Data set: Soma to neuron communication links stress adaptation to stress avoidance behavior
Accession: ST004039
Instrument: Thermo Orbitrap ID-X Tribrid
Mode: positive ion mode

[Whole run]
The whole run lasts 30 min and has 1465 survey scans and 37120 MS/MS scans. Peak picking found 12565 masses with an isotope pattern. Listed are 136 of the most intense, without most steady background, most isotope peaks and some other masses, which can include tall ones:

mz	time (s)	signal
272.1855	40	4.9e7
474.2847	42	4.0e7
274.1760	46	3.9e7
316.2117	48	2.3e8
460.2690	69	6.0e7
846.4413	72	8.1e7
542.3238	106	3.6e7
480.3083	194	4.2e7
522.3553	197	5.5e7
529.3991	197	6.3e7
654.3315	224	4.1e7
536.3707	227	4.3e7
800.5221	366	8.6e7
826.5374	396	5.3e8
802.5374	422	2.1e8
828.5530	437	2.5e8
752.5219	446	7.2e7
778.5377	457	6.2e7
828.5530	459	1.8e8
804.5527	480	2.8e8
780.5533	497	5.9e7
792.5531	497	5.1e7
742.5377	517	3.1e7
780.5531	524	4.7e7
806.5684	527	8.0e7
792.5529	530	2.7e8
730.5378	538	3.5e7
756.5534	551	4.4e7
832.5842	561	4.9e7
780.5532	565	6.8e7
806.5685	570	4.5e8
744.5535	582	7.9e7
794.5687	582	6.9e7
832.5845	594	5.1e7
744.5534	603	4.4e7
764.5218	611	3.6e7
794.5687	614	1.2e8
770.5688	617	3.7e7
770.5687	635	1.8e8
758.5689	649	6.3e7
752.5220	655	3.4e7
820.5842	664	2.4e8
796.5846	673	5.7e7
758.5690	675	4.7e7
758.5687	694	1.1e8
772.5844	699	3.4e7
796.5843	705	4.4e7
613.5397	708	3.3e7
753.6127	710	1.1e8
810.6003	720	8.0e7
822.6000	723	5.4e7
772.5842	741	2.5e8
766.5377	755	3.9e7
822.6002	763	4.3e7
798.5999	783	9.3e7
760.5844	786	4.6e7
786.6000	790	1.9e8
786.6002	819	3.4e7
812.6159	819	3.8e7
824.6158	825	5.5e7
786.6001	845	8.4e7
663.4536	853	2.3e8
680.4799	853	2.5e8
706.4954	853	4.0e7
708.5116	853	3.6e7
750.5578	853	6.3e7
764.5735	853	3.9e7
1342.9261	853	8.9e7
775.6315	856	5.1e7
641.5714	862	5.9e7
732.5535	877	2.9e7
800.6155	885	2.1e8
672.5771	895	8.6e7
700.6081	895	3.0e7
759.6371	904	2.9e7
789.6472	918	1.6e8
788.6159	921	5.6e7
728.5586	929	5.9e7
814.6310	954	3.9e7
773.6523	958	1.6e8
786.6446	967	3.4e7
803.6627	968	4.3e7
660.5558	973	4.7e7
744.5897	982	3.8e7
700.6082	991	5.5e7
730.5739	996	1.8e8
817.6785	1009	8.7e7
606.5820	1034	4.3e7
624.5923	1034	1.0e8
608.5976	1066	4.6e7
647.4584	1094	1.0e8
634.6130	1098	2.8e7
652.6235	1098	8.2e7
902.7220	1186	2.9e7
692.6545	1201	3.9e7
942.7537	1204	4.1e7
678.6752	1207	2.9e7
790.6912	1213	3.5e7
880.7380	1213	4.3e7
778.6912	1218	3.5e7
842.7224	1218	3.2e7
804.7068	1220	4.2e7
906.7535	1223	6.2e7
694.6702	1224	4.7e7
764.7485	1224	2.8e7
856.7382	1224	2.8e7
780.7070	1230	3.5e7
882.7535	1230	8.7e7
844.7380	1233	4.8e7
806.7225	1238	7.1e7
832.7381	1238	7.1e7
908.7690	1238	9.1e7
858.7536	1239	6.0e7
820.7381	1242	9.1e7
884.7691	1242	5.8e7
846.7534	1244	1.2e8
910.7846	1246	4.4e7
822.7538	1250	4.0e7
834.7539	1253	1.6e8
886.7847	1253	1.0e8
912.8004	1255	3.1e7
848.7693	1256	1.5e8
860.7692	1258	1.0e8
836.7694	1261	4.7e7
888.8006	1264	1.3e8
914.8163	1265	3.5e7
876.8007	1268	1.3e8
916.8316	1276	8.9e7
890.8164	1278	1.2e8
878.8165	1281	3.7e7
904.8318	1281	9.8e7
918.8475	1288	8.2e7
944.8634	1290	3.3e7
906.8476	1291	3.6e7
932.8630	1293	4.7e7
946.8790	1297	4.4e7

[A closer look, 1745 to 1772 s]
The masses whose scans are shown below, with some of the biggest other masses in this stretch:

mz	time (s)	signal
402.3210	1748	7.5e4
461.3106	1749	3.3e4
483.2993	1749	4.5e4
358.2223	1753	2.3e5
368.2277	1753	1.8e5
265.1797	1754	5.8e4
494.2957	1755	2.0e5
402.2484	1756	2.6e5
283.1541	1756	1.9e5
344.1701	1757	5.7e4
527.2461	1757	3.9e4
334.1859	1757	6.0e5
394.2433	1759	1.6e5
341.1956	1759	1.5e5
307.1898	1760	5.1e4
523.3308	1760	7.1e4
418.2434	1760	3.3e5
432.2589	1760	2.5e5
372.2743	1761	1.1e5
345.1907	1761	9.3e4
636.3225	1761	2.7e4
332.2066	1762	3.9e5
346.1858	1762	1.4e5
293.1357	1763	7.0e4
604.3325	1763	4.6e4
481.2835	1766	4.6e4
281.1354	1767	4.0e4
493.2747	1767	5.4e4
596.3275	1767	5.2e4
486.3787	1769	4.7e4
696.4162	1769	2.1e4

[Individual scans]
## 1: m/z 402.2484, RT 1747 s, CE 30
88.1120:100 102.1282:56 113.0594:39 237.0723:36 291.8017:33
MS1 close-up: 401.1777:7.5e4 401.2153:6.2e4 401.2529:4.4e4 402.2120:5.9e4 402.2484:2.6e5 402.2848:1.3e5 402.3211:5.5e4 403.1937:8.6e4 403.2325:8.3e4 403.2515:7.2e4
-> Tentative composition C20H36NO7+.
Fragment ions: 88.1120: C5H14N+; 102.1282: C6H16N+; 113.0594: C6H9O2+

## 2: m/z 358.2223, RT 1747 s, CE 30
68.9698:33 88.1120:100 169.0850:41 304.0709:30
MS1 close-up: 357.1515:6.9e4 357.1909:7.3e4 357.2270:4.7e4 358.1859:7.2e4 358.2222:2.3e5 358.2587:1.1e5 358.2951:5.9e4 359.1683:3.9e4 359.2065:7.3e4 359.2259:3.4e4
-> Tentative composition C18H32NO6+. The spectrum may be mixed.
Fragment ions: 88.1120: C5H14N+; 169.0850: C9H13O3+ (C9H19NO3 lost)

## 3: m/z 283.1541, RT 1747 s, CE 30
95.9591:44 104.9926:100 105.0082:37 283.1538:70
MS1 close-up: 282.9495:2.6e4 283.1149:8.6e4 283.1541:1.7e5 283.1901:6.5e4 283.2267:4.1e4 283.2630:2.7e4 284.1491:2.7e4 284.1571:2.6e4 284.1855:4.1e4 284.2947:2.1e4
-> The ion is C15H23O5+. Possibly formed in the source. Much of the strong signal is not assigned to this ion. The spectrum may be mixed.

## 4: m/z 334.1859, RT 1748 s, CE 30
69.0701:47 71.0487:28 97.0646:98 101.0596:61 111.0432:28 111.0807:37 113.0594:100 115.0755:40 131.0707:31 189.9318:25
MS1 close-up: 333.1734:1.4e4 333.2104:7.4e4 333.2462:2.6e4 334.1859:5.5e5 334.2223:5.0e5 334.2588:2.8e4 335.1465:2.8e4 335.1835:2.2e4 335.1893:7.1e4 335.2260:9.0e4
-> C15H28NO7+; most likely C15H24O7 as [M+NH4]+. No structure assigned. The spectrum may be mixed.
Fragment ions: 69.0701: C5H9+; 71.0487: C4H7O+; 97.0646: C6H9O+; 101.0596: C5H9O2+; 111.0432: C6H7O2+; 111.0807: C7H11O+; 113.0594: C6H9O2+; 115.0755: C6H11O2+; 131.0707: C6H11O3+

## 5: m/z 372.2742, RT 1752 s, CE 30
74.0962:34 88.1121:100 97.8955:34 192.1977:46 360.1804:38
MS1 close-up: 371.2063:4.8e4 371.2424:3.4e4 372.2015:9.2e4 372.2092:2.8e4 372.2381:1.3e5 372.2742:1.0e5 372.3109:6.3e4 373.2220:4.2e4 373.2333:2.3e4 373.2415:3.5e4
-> The ion is C20H38NO5+.
Fragment ions: 74.0962: C4H12N+; 88.1121: C5H14N+
Candidates for C20H34O5 [M+NH4]+, with the chance of each: 0.19 PGD1, CCCCCC(O)C=CC1C(=O)CC(O)C1CCCCCCC(=O)O; 0.81 not listed

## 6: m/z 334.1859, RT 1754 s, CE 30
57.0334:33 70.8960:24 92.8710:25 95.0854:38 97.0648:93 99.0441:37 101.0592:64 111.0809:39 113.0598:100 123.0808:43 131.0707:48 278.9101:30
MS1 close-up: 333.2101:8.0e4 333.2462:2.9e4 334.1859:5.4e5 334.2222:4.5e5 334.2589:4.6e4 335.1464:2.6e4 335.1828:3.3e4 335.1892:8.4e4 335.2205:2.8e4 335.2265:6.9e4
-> C15H28NO7+; most likely C15H24O7 as [M+NH4]+. No structure assigned.
Fragment ions: 57.0334: C3H5O+; 95.0854: C7H11+; 97.0648: C6H9O+; 99.0441: C5H7O2+; 101.0592: C5H9O2+; 111.0809: C7H11O+; 113.0598: C6H9O2+; 123.0808: C8H11O+; 131.0707: C6H11O3+

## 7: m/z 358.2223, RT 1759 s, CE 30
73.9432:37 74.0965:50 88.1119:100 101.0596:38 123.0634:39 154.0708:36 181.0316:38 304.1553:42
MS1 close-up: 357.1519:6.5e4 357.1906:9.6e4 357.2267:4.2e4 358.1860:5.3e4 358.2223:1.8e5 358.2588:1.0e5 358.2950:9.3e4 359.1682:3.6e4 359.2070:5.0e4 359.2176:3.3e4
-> Tentative composition C18H32NO6+. A better scan would help confirm this. The spectrum may be mixed.
Fragment ions: 74.0965: C4H12N+; 88.1119: C5H14N+; 101.0596: C5H9O2+; 154.0708: C4H12NO5+

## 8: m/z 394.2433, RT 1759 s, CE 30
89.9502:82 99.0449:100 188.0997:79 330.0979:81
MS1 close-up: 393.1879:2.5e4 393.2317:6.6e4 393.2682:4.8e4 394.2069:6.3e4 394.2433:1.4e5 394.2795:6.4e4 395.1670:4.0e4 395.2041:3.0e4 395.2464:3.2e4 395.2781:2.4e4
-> Tentative composition C18H36NO8+. Another ion of the same compound would help confirm this. Much of the strong signal is not assigned to this ion.

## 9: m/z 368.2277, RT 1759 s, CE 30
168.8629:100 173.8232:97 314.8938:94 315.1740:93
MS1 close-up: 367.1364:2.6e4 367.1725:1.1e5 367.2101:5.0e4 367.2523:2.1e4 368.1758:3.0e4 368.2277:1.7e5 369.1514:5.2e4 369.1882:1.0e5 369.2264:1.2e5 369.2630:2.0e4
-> Tentative composition C16H34NO8+. Another ion of the same compound would help confirm this. Much of the strong signal is not assigned to this ion.

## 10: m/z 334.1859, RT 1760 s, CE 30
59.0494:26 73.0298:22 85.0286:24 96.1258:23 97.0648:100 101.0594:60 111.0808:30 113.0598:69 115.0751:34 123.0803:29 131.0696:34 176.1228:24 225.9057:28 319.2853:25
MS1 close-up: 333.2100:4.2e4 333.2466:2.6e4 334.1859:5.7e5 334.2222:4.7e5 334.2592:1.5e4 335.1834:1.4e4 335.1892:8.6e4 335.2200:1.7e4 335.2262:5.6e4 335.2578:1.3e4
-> C15H28NO7+; most likely C15H24O7 as [M+NH4]+. No structure assigned.
Fragment ions: 59.0494: C3H7O+; 85.0286: C4H5O2+; 97.0648: C6H9O+; 101.0594: C5H9O2+; 111.0808: C7H11O+; 113.0598: C6H9O2+; 115.0751: C6H11O2+; 123.0803: C8H11O+; 131.0696: C6H11O3+

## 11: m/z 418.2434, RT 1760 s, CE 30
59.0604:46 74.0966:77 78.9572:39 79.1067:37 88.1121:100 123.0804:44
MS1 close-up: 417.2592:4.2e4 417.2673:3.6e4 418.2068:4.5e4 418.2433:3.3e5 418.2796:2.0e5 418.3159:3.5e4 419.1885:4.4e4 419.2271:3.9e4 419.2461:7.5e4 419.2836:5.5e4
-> Tentative composition C20H36NO8+. Another ion of the same compound would help confirm this.
Fragment ions: 74.0966: C4H12N+; 88.1121: C5H14N+; 123.0804: C8H11O+

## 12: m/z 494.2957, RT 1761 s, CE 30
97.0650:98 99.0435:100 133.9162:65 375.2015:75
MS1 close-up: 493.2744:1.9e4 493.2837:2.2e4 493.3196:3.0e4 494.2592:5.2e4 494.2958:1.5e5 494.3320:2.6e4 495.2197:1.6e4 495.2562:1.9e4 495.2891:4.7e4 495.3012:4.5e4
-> Tentative composition C23H44NO10+.
Fragment ions: 97.0650: C6H9O+; 99.0435: C5H7O2+; 375.2015: C18H31O8+ (C5H13NO2 lost)

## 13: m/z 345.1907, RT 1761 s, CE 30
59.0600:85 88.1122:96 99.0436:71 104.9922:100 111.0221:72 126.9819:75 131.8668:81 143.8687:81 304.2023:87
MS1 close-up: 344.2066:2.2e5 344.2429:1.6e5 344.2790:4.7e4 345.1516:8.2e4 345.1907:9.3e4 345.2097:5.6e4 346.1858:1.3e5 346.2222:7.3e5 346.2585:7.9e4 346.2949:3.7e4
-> Tentative composition C17H29O7+. Another ion of the same compound would help confirm this. Much of the strong signal is not assigned to this ion. The spectrum may be mixed.

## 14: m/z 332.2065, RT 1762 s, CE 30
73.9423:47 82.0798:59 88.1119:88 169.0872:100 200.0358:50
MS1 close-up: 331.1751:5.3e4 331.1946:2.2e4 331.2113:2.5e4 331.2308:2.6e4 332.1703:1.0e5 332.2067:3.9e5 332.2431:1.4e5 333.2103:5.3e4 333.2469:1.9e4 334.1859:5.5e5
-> Tentative composition C16H30NO6+. A better scan would help confirm this.

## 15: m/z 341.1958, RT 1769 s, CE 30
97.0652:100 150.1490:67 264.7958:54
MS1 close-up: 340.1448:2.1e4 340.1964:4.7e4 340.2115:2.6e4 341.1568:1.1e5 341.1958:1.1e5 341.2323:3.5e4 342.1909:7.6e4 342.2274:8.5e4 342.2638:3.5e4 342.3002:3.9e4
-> Tentative composition C18H29O6+. A better scan would help confirm this. The spectrum may be mixed.

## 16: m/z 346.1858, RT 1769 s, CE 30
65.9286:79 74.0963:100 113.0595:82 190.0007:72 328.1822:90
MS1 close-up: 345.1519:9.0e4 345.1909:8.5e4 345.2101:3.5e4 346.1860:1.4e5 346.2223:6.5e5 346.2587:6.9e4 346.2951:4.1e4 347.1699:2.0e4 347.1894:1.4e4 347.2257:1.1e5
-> Tentative composition C16H28NO7+. A better scan would help confirm this. Much of the strong signal is not assigned to this ion. The spectrum may be mixed.

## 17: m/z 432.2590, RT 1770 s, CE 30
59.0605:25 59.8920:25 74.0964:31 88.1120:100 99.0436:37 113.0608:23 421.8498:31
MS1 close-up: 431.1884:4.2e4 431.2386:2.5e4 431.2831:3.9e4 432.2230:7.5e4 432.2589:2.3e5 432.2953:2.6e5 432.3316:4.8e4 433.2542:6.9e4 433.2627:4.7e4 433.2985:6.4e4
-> Low-mass fragments fit 99.0436 C5H7O2+, 88.1120 C5H14N+, 74.0964 C4H12N+, 59.0605 C2H7N2+. Formula: undetermined. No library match. The spectrum may be mixed.

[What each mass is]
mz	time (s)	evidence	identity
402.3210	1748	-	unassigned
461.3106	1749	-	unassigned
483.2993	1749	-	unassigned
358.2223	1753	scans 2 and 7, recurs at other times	tentatively C18H32NO6+ (the spectrum may be mixed) (perhaps background, or a peak's tail)
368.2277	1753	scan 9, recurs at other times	tentatively C16H34NO8+ (the spectrum may be mixed) (perhaps background, or a peak's tail)
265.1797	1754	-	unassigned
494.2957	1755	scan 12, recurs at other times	tentatively C23H44NO10+ (perhaps background, or a peak's tail)
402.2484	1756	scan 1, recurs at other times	tentatively C20H36NO7+ (perhaps background, or a peak's tail)
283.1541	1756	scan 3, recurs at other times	probably C15H23O5+ (the spectrum may be mixed) (perhaps background, or a peak's tail)
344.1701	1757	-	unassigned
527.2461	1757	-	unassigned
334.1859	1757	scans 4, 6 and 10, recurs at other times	probably C15H24O7 [M+NH4]+ (the spectrum may be mixed) (perhaps background, or a peak's tail)
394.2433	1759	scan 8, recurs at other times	tentatively C18H36NO8+ (the spectrum may be mixed) (perhaps background, or a peak's tail)
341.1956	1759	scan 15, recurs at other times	tentatively C18H29O6+ (the spectrum may be mixed) (perhaps background, or a peak's tail)
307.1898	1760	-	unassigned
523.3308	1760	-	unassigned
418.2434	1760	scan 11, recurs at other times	tentatively C20H36NO8+ (perhaps background, or a peak's tail)
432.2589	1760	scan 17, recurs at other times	unassigned (perhaps background, or a peak's tail)
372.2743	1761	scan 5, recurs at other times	C20H38NO5+ (perhaps background, or a peak's tail)
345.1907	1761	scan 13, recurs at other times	tentatively C17H29O7+ (the spectrum may be mixed) (perhaps background, or a peak's tail)
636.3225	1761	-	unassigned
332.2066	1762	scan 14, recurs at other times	tentatively C16H30NO6+ (perhaps background, or a peak's tail)
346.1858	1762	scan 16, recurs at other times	tentatively C16H28NO7+ (the spectrum may be mixed) (perhaps background, or a peak's tail)
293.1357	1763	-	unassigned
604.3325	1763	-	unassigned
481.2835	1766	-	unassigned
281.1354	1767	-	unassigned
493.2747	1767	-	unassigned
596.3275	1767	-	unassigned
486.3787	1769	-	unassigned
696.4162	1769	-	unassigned